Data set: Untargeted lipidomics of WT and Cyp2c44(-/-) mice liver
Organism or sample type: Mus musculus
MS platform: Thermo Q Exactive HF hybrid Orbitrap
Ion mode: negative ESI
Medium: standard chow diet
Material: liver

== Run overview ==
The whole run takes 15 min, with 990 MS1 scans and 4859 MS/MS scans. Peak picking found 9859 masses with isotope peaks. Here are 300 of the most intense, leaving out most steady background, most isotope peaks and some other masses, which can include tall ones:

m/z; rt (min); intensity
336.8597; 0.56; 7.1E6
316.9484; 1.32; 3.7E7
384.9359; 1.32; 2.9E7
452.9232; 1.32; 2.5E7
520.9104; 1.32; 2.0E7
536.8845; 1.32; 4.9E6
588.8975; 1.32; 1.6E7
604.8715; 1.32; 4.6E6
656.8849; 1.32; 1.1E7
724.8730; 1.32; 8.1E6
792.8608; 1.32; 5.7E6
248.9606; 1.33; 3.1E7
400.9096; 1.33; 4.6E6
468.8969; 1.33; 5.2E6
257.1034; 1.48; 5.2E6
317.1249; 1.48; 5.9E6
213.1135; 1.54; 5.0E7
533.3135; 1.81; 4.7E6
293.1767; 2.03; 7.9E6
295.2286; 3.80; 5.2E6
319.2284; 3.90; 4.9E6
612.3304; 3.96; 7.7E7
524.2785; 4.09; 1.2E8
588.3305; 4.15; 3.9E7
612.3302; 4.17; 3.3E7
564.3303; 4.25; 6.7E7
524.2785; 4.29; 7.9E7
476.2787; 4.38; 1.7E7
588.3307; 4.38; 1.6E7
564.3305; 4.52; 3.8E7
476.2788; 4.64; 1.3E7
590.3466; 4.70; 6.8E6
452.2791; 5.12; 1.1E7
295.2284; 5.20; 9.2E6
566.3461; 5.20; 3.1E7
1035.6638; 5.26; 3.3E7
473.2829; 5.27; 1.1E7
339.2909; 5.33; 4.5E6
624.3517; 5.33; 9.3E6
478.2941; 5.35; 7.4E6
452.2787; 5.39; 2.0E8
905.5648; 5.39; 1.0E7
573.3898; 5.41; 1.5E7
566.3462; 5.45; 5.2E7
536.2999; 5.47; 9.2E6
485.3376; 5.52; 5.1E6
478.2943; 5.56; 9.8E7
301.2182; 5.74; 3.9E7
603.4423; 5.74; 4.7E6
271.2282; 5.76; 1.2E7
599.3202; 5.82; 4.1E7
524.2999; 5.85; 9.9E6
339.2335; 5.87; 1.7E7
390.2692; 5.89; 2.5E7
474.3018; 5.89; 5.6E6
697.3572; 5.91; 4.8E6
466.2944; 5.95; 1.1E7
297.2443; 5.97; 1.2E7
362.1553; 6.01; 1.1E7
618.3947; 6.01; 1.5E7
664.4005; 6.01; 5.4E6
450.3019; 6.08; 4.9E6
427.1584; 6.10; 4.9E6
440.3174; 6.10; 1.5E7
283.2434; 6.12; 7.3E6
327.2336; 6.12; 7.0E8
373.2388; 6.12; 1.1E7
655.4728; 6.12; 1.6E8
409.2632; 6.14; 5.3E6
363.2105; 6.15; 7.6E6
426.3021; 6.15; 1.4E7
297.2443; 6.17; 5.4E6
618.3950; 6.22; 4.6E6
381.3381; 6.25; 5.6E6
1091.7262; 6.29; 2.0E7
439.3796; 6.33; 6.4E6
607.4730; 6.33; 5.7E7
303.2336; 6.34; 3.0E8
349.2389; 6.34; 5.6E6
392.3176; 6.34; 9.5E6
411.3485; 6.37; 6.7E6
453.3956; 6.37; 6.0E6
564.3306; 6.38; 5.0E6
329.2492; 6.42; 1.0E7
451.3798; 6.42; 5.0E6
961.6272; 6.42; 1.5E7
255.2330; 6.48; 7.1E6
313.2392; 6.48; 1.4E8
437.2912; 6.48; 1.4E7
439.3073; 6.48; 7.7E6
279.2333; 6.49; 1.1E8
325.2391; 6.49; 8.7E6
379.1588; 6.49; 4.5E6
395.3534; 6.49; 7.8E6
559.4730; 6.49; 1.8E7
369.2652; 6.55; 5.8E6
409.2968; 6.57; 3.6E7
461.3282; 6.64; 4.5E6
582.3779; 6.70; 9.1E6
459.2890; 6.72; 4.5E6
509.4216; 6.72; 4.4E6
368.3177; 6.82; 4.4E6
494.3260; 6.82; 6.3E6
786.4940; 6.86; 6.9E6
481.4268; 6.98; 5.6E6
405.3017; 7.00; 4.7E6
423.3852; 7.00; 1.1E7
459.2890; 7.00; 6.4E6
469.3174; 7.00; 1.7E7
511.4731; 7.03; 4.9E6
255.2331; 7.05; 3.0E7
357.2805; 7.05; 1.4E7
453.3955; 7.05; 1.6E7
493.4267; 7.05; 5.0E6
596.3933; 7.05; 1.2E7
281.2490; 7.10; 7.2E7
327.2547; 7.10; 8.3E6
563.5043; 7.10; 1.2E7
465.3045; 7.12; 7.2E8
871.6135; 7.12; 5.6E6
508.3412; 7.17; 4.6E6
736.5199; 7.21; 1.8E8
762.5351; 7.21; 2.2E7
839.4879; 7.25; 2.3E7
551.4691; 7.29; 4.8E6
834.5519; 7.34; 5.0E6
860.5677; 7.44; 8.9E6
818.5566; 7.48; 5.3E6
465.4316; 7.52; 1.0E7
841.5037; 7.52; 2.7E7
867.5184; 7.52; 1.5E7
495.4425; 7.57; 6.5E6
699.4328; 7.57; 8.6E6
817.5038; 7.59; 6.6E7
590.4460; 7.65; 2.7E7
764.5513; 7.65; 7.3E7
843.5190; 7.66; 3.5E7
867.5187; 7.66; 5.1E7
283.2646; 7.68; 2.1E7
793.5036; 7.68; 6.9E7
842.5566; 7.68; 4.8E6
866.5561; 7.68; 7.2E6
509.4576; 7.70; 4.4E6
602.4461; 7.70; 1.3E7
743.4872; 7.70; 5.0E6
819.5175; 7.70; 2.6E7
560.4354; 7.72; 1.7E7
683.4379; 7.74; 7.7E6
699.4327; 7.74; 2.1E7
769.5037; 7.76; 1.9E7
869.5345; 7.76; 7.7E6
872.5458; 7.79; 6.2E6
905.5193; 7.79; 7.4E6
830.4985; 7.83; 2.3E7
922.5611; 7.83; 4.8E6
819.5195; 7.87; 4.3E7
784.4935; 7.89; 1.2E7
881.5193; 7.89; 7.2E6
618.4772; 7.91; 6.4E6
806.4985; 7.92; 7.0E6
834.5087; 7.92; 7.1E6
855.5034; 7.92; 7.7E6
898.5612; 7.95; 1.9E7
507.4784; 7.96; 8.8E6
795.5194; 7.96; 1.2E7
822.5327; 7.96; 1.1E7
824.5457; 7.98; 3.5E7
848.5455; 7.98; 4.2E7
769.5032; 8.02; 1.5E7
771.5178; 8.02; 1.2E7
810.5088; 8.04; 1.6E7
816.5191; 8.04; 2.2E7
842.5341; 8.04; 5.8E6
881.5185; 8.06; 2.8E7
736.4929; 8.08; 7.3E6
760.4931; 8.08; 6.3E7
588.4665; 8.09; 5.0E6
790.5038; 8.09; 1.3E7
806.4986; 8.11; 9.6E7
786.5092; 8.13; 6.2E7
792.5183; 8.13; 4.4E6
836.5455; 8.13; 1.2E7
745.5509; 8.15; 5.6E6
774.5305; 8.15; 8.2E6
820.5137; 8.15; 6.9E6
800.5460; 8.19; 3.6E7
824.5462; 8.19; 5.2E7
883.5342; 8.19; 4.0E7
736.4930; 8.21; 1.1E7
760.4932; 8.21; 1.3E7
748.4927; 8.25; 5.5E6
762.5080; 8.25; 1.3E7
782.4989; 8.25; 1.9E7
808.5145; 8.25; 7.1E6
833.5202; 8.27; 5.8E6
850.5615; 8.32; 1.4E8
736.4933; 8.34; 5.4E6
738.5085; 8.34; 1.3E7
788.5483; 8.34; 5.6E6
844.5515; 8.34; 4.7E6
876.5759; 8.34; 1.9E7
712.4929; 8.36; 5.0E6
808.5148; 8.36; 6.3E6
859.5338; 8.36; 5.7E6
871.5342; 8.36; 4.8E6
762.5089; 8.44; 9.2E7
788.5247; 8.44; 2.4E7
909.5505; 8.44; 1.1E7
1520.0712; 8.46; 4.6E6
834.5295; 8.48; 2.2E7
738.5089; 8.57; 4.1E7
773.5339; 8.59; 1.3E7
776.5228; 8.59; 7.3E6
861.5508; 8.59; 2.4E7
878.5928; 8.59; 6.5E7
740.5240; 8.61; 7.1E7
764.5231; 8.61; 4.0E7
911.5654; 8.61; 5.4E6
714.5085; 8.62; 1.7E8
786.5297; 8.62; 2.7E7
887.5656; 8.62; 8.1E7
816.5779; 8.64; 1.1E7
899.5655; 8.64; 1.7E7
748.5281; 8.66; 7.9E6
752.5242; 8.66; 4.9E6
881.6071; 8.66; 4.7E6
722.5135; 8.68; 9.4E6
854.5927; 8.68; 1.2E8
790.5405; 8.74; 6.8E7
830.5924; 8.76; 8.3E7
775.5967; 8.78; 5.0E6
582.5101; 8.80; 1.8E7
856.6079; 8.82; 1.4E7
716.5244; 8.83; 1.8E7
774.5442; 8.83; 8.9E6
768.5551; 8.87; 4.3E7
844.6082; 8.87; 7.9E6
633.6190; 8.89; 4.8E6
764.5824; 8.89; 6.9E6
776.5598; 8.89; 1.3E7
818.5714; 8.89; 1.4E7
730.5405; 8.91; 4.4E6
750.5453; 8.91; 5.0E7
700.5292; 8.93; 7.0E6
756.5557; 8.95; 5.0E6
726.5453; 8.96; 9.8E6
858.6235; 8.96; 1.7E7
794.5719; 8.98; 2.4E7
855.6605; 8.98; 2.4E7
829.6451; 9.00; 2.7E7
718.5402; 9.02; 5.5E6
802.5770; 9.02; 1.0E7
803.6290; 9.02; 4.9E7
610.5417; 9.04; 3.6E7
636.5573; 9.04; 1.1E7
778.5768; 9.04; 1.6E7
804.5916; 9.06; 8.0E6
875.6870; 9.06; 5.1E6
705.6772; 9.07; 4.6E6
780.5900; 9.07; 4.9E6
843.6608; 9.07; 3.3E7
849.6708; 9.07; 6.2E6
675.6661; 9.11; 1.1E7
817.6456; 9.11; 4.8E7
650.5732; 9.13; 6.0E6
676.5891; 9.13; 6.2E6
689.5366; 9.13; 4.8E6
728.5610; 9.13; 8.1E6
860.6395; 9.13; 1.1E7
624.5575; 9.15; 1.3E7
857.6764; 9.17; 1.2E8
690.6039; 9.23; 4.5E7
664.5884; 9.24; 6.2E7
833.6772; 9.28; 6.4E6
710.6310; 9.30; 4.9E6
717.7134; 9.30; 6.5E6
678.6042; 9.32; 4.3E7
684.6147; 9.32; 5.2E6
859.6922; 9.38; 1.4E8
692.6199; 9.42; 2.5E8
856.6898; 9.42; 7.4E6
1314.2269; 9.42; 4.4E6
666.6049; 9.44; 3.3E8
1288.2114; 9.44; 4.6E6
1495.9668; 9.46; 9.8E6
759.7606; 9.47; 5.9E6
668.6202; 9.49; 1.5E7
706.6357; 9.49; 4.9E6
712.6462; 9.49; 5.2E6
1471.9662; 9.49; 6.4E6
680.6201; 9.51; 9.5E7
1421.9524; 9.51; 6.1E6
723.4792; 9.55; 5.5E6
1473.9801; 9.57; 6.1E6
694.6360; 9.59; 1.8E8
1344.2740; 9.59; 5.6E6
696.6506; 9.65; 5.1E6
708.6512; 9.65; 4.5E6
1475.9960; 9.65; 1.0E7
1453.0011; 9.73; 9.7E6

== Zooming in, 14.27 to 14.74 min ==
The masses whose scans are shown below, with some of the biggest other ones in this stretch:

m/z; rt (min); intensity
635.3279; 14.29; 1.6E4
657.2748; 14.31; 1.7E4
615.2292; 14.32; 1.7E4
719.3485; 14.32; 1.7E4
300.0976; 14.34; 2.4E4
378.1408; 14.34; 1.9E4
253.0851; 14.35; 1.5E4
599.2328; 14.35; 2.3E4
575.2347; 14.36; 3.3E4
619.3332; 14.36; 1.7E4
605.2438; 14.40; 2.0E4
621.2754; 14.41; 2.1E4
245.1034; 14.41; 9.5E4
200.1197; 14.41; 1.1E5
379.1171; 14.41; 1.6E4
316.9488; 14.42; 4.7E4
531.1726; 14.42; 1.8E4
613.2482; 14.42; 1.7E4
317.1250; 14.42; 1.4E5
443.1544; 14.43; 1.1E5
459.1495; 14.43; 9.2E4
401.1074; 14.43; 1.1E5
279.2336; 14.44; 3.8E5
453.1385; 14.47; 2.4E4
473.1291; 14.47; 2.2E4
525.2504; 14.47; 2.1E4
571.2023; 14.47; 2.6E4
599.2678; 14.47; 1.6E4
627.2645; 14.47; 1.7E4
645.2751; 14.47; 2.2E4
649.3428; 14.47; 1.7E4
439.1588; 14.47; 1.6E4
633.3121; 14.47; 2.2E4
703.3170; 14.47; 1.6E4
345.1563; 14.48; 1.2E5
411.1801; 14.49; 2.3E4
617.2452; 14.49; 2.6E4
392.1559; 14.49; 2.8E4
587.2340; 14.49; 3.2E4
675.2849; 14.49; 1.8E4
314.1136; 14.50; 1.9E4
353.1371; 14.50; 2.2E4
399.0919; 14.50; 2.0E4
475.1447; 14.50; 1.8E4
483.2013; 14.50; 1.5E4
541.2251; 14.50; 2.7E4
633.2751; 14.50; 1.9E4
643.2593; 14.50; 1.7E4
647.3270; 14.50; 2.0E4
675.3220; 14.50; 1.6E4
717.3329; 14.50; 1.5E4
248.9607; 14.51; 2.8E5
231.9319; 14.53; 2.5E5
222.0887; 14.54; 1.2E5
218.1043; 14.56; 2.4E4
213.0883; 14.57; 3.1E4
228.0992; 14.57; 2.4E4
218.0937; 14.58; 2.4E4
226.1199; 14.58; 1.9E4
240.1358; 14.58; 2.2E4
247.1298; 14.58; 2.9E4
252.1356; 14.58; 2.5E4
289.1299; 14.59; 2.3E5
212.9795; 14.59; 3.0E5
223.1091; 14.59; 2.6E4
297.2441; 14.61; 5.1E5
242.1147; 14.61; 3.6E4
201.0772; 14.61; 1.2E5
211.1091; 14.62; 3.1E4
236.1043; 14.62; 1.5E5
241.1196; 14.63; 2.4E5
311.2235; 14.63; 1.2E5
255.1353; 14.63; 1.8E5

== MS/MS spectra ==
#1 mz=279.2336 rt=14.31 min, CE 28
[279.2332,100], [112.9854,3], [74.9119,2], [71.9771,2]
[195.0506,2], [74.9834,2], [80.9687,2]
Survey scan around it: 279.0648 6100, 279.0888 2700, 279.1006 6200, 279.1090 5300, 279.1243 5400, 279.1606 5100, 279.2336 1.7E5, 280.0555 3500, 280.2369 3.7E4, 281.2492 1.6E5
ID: Tentative composition C18H31O2-.

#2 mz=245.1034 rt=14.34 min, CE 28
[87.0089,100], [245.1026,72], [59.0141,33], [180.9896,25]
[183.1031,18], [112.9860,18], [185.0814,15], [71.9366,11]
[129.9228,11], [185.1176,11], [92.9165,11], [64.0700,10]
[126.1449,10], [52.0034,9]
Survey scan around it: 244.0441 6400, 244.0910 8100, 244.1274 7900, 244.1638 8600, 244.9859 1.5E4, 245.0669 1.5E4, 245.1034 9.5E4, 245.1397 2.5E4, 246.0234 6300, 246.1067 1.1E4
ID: The ion is C11H17O6-. A better scan would help confirm this.
Annotated peaks: 59.0141 C2H3O2- | 87.0089 C3H3O3- | 183.1031 C10H15O3- (CH2O3 lost) | 185.0814 C9H13O4- (C2H4O2 lost) | 245.1026 C11H17O6- (precursor)

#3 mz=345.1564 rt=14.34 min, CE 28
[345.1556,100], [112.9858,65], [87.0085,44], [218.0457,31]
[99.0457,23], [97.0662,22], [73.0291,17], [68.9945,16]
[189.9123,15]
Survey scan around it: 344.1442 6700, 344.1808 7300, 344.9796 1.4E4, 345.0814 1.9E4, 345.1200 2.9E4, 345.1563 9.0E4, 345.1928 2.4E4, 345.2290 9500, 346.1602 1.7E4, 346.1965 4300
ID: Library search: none. No confident formula. Fragments with one fitting formula: 99.0457 C5H7O2-, 97.0662 C6H9O-, 87.0085 C3H3O3-, 73.0291 C3H5O2-. The spectrum may be mixed.

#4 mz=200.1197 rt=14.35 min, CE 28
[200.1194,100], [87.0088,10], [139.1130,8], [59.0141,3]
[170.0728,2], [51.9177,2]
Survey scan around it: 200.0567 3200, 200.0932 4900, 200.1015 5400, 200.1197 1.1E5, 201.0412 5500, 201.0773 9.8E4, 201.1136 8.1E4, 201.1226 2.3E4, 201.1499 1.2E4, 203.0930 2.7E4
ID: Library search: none. No confident formula. Fragments with one fitting formula: 170.0728 C10H8N3-, 139.1130 C9H15O-.

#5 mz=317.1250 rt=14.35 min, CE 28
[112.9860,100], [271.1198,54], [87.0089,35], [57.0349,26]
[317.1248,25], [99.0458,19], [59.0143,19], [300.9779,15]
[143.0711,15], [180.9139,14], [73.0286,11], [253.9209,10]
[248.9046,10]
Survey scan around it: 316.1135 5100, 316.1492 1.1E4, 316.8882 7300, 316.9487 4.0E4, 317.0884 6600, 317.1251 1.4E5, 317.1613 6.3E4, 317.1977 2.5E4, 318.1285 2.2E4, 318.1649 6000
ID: The ion is C14H21O8-. A better scan would help confirm this. The spectrum may be mixed.
Annotated peaks: 57.0349 C3H5O- | 59.0143 C2H3O2- | 73.0286 C3H5O2- | 87.0089 C3H3O3- | 99.0458 C5H7O2- | 143.0711 C7H11O3- | 271.1198 C13H19O6- (CH2O2 lost) | 317.1248 C14H21O8- (precursor)

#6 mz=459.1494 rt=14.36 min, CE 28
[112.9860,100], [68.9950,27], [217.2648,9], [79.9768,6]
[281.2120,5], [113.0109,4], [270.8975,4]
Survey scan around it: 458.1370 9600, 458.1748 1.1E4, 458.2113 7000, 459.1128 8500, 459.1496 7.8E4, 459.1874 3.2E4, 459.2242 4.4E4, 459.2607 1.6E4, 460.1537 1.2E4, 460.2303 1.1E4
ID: Tentative composition C18H26F3O10-. Another ion of the same compound would help confirm this. The spectrum may be mixed.
Annotated peaks: 68.9950 CF3- | 112.9860 C2F3O2-

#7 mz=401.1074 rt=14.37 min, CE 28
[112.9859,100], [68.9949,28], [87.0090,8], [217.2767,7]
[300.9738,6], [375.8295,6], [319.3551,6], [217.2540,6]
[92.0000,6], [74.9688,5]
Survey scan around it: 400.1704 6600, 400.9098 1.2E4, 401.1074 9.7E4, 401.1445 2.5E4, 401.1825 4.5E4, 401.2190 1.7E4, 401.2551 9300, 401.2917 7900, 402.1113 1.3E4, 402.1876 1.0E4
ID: Tentative composition C15H20F3O9-. Another ion of the same compound would help confirm this. The spectrum may be mixed.
Annotated peaks: 68.9949 CF3- | 87.0090 C3H3O3- | 112.9859 C2F3O2-

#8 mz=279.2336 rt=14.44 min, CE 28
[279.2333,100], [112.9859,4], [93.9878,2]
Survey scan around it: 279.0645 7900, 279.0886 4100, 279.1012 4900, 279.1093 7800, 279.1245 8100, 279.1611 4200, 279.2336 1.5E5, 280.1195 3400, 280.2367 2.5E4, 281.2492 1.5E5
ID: Tentative composition C18H31O2-. A better scan would help confirm this.

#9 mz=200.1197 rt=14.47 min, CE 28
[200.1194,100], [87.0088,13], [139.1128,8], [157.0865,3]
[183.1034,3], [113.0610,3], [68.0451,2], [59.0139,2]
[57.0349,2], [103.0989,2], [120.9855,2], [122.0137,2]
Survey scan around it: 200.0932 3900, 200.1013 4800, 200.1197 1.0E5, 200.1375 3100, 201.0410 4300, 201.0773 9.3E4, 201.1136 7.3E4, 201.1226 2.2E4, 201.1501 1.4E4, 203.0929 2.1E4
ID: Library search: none. No confident formula. Fragments with one fitting formula: 139.1128 C9H15O-.

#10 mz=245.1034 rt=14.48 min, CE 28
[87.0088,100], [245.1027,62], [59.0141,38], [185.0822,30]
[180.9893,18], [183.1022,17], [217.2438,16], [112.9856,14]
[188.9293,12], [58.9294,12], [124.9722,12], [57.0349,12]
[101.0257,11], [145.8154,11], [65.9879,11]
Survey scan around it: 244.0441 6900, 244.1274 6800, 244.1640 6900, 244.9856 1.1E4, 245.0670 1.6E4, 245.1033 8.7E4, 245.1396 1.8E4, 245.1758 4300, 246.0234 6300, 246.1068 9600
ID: The ion is C11H17O6-. A better scan would help confirm this.
Annotated peaks: 57.0349 C3H5O- | 59.0141 C2H3O2- | 87.0088 C3H3O3- | 183.1022 C10H15O3- (CH2O3 lost) | 185.0822 C9H13O4- (C2H4O2 lost) | 245.1027 C11H17O6- (precursor)

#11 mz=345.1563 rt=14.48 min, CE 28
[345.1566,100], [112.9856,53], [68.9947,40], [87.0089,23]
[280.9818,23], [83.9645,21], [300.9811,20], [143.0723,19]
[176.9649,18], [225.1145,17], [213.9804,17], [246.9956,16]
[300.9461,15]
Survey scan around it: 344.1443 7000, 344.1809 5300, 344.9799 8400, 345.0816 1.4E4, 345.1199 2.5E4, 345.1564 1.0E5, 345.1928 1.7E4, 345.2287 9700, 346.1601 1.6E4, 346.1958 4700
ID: Tentative composition C16H25O8-. A better scan would help confirm this. Much of the strong signal is not assigned to this ion.

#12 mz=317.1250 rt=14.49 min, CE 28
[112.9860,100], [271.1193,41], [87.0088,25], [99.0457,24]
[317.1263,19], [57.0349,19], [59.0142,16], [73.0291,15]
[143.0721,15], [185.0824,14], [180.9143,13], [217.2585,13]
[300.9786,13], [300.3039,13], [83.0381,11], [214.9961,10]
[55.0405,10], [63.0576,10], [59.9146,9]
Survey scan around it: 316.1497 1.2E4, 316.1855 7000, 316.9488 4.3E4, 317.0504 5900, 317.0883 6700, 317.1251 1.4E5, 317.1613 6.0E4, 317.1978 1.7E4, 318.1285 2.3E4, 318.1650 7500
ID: The ion is C14H21O8-. A better scan would help confirm this. The spectrum may be mixed.

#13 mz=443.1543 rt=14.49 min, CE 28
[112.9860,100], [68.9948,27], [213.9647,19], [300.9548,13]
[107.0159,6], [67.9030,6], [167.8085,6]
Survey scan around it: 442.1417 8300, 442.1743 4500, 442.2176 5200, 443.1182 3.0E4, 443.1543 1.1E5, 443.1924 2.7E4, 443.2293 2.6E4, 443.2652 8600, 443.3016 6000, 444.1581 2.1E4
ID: Tentative composition C18H28NaO11-. Another ion of the same compound would help confirm this.
Annotated peaks: 112.9860 C2H2NaO4-

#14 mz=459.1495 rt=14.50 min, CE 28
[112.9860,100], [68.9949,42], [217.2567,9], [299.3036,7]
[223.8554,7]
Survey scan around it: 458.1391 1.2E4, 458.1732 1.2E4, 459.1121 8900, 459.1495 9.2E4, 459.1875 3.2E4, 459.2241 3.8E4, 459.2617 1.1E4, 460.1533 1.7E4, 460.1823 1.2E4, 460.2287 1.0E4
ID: Tentative composition C18H26F3O10-. Another ion of the same compound would help confirm this. The spectrum may be mixed.
Annotated peaks: 68.9949 CF3- | 112.9860 C2F3O2-

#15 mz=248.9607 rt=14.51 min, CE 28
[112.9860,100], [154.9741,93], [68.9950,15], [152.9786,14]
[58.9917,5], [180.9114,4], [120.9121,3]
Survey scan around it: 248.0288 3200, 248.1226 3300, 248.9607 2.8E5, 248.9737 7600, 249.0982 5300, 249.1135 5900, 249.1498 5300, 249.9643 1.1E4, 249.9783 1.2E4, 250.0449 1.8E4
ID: Likely inorganic or metal-containing ion.

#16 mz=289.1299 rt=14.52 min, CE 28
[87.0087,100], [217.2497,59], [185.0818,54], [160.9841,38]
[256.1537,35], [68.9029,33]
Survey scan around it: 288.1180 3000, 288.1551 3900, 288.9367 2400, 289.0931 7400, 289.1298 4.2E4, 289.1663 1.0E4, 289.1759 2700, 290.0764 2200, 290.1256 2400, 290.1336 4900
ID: The ion is C13H21O7-. A better scan would help confirm this. Much of the strong signal is not assigned to this ion.

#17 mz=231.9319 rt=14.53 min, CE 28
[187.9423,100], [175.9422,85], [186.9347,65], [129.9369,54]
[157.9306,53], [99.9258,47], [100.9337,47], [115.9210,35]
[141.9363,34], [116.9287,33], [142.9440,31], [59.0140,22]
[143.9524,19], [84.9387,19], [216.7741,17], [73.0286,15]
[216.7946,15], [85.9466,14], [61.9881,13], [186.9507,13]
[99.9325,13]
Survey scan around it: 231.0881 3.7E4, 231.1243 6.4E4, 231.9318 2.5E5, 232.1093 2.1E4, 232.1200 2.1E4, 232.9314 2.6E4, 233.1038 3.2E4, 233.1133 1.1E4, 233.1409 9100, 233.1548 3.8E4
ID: Likely inorganic or metal-containing ion.

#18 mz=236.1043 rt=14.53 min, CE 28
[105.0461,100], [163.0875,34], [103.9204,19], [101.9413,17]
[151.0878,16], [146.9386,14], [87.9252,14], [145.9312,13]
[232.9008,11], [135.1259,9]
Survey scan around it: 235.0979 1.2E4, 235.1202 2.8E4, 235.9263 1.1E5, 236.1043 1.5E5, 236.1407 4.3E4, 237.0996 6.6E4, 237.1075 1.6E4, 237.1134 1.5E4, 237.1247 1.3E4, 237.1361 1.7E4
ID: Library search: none. Ranked ion formulas (unconfirmed): C11H14N3O3-, score 0.69. If right, neutral C11H15N3O3, [M-H]-. Assuming C11H14N3O3-: assigned ions: 163.0875 C9H11N2O-, 151.0878 C8H11N2O-, 105.0461 C6H5N2-. The spectrum may be mixed.

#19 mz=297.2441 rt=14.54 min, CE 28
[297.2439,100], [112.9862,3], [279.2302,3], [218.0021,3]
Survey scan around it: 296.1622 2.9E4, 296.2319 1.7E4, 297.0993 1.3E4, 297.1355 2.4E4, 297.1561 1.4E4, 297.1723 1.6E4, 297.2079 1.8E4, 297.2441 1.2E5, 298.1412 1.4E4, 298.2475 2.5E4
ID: Tentative composition C18H33O3-.

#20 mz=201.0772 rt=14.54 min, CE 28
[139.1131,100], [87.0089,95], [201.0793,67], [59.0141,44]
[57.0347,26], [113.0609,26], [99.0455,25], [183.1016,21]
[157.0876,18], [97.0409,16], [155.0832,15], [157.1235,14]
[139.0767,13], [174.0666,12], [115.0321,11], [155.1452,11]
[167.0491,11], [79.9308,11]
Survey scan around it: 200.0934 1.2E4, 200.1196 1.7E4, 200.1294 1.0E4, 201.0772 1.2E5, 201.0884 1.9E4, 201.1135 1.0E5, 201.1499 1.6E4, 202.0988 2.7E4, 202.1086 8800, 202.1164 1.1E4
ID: Tentative composition C9H13O5-. A better scan would help confirm this. The spectrum may be mixed.
Annotated peaks: 57.0347 C3H5O- | 59.0141 C2H3O2- | 87.0089 C3H3O3- | 99.0455 C5H7O2- | 113.0609 C6H9O2- (C3H4O3 lost) | 139.0767 C8H11O2- (CH2O3 lost) | 157.0876 C8H13O3- (CO2 lost) | 201.0793 C9H13O5- (precursor)

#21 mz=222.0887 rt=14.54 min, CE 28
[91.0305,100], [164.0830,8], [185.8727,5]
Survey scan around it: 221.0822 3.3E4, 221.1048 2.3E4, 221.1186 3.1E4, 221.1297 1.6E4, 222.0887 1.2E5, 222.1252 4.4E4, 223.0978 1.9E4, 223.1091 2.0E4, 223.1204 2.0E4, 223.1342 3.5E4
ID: Likely formula C10H13N3O3 ([M-H]-, ion C10H12N3O3-).
Annotated peaks: 91.0305 C5H3N2- | 164.0830 C8H10N3O- (C2H2O2 lost)

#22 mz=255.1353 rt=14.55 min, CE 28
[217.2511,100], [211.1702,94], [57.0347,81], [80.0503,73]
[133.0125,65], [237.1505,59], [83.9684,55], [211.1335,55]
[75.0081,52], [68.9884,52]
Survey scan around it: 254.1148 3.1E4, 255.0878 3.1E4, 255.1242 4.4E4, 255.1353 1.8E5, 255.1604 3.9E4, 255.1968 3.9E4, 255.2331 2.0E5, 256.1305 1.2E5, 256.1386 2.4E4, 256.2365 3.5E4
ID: Tentative composition C12H19N2O4-. A better scan would help confirm this. The spectrum may be mixed.

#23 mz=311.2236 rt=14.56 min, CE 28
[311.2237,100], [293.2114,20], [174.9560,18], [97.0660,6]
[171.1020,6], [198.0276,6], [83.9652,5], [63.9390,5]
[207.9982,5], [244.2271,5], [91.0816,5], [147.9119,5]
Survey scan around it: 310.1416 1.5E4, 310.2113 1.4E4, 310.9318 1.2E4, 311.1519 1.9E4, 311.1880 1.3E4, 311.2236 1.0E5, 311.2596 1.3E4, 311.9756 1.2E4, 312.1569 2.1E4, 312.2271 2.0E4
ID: The ion is C18H31O4-.

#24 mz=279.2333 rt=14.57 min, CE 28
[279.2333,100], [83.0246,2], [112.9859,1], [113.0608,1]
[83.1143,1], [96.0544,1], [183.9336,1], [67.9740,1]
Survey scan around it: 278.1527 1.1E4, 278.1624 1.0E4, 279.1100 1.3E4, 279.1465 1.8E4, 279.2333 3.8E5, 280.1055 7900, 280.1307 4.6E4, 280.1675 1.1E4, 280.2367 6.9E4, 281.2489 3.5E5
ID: Tentative composition C18H31O2-.

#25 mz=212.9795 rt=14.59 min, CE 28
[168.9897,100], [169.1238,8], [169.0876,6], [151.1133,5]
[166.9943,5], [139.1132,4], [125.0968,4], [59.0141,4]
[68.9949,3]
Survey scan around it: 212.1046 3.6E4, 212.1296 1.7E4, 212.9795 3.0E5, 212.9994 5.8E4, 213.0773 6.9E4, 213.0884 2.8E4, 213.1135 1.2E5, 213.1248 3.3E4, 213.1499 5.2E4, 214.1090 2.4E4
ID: [M-H]- of C4HF7O2; best candidate, uncertain: PFBA, O=C(O)C(F)(F)C(F)(F)C(F)(F)F. The spectrum may be mixed.
Annotated peaks: 168.9897 C3F7- (CO2 lost)
Candidates for C4HF7O2 [M-H]-, with the chance of each: PFBA, O=C(O)C(F)(F)C(F)(F)C(F)(F)F, p=57% | not listed, p=43%

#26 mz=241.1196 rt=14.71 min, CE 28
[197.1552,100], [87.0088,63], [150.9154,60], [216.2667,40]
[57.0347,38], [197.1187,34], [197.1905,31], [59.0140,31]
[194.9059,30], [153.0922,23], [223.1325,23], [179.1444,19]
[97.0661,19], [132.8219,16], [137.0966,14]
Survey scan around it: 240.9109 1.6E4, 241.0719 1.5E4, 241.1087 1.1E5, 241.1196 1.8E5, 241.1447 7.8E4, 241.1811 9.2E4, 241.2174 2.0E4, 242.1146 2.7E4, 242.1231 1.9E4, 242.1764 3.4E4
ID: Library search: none. No confident formula. Fragments with one fitting formula: 97.0661 C6H9O-, 87.0088 C3H3O3-, 59.0140 C2H3O2-, 57.0347 C3H5O-. The spectrum may be mixed.

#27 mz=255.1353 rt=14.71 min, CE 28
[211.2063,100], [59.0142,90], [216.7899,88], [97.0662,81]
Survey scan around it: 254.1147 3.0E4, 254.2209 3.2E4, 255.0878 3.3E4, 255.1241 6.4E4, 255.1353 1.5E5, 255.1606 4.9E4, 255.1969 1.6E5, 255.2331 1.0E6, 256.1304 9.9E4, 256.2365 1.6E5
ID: Tentative composition C12H19N2O4-. A better scan would help confirm this. The spectrum may be mixed.

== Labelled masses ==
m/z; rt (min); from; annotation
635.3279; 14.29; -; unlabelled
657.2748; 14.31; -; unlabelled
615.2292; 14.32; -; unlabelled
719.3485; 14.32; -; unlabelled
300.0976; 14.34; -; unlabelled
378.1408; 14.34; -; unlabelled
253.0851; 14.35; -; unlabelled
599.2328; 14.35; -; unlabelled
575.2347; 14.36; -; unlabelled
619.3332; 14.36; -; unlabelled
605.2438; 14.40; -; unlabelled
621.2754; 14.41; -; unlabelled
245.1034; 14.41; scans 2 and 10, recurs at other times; probably C11H17O6- (perhaps background, or a peak's tail)
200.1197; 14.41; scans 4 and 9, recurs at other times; unlabelled (perhaps background, or a peak's tail)
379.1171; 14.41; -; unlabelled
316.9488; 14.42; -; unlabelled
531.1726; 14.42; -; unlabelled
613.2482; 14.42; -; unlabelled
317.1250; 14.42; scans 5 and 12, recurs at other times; probably C14H21O8- (the spectrum may be mixed) (perhaps background, or a peak's tail)
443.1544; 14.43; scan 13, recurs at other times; tentatively C18H28NaO11- (perhaps background, or a peak's tail)
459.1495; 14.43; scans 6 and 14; tentatively C18H26F3O10- (the spectrum may be mixed)
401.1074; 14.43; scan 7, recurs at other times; tentatively C15H20F3O9- (the spectrum may be mixed) (perhaps background, or a peak's tail)
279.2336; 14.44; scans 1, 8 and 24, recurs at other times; tentatively C18H31O2- (perhaps background, or a peak's tail)
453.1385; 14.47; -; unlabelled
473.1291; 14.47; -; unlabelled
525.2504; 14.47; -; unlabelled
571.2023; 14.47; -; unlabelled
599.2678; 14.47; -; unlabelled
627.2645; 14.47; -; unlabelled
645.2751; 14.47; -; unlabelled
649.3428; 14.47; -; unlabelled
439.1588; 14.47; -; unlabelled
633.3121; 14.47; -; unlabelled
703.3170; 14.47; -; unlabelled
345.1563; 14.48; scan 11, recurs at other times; tentatively C16H25O8- (the spectrum may be mixed) (perhaps background, or a peak's tail)
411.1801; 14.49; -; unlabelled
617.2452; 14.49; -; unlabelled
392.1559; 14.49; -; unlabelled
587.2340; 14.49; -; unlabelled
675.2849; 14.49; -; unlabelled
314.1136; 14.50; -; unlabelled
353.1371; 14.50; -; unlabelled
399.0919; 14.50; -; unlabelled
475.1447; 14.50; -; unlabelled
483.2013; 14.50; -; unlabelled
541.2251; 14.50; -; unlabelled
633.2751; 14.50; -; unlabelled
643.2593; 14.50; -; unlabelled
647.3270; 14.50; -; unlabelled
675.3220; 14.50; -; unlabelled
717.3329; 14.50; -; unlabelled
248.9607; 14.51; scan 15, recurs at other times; probably an inorganic or metal-containing ion (perhaps background, or a peak's tail)
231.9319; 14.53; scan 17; probably an inorganic or metal-containing ion
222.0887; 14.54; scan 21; probably C10H13N3O3 [M-H]-
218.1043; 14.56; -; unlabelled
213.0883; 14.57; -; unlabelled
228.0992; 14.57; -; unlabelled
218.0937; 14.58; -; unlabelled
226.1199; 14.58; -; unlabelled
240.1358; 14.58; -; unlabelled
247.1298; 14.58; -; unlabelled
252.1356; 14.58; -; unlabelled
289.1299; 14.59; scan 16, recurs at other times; probably C13H21O7- (the spectrum may be mixed) (perhaps background, or a peak's tail)
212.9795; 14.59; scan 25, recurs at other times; tentatively PFBA, C4HF7O2 [M-H]- (the spectrum may be mixed), usually a lab contaminant (perhaps background, or a peak's tail)
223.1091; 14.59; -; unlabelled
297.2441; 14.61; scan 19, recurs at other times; tentatively C18H33O3- (perhaps background, or a peak's tail)
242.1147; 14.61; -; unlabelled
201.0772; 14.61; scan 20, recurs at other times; tentatively C9H13O5- (the spectrum may be mixed) (perhaps background, or a peak's tail)
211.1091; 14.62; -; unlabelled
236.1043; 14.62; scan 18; unlabelled
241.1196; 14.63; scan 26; unlabelled
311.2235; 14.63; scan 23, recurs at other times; probably C18H31O4- (perhaps background, or a peak's tail)
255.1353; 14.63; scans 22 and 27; tentatively C12H19N2O4- (the spectrum may be mixed)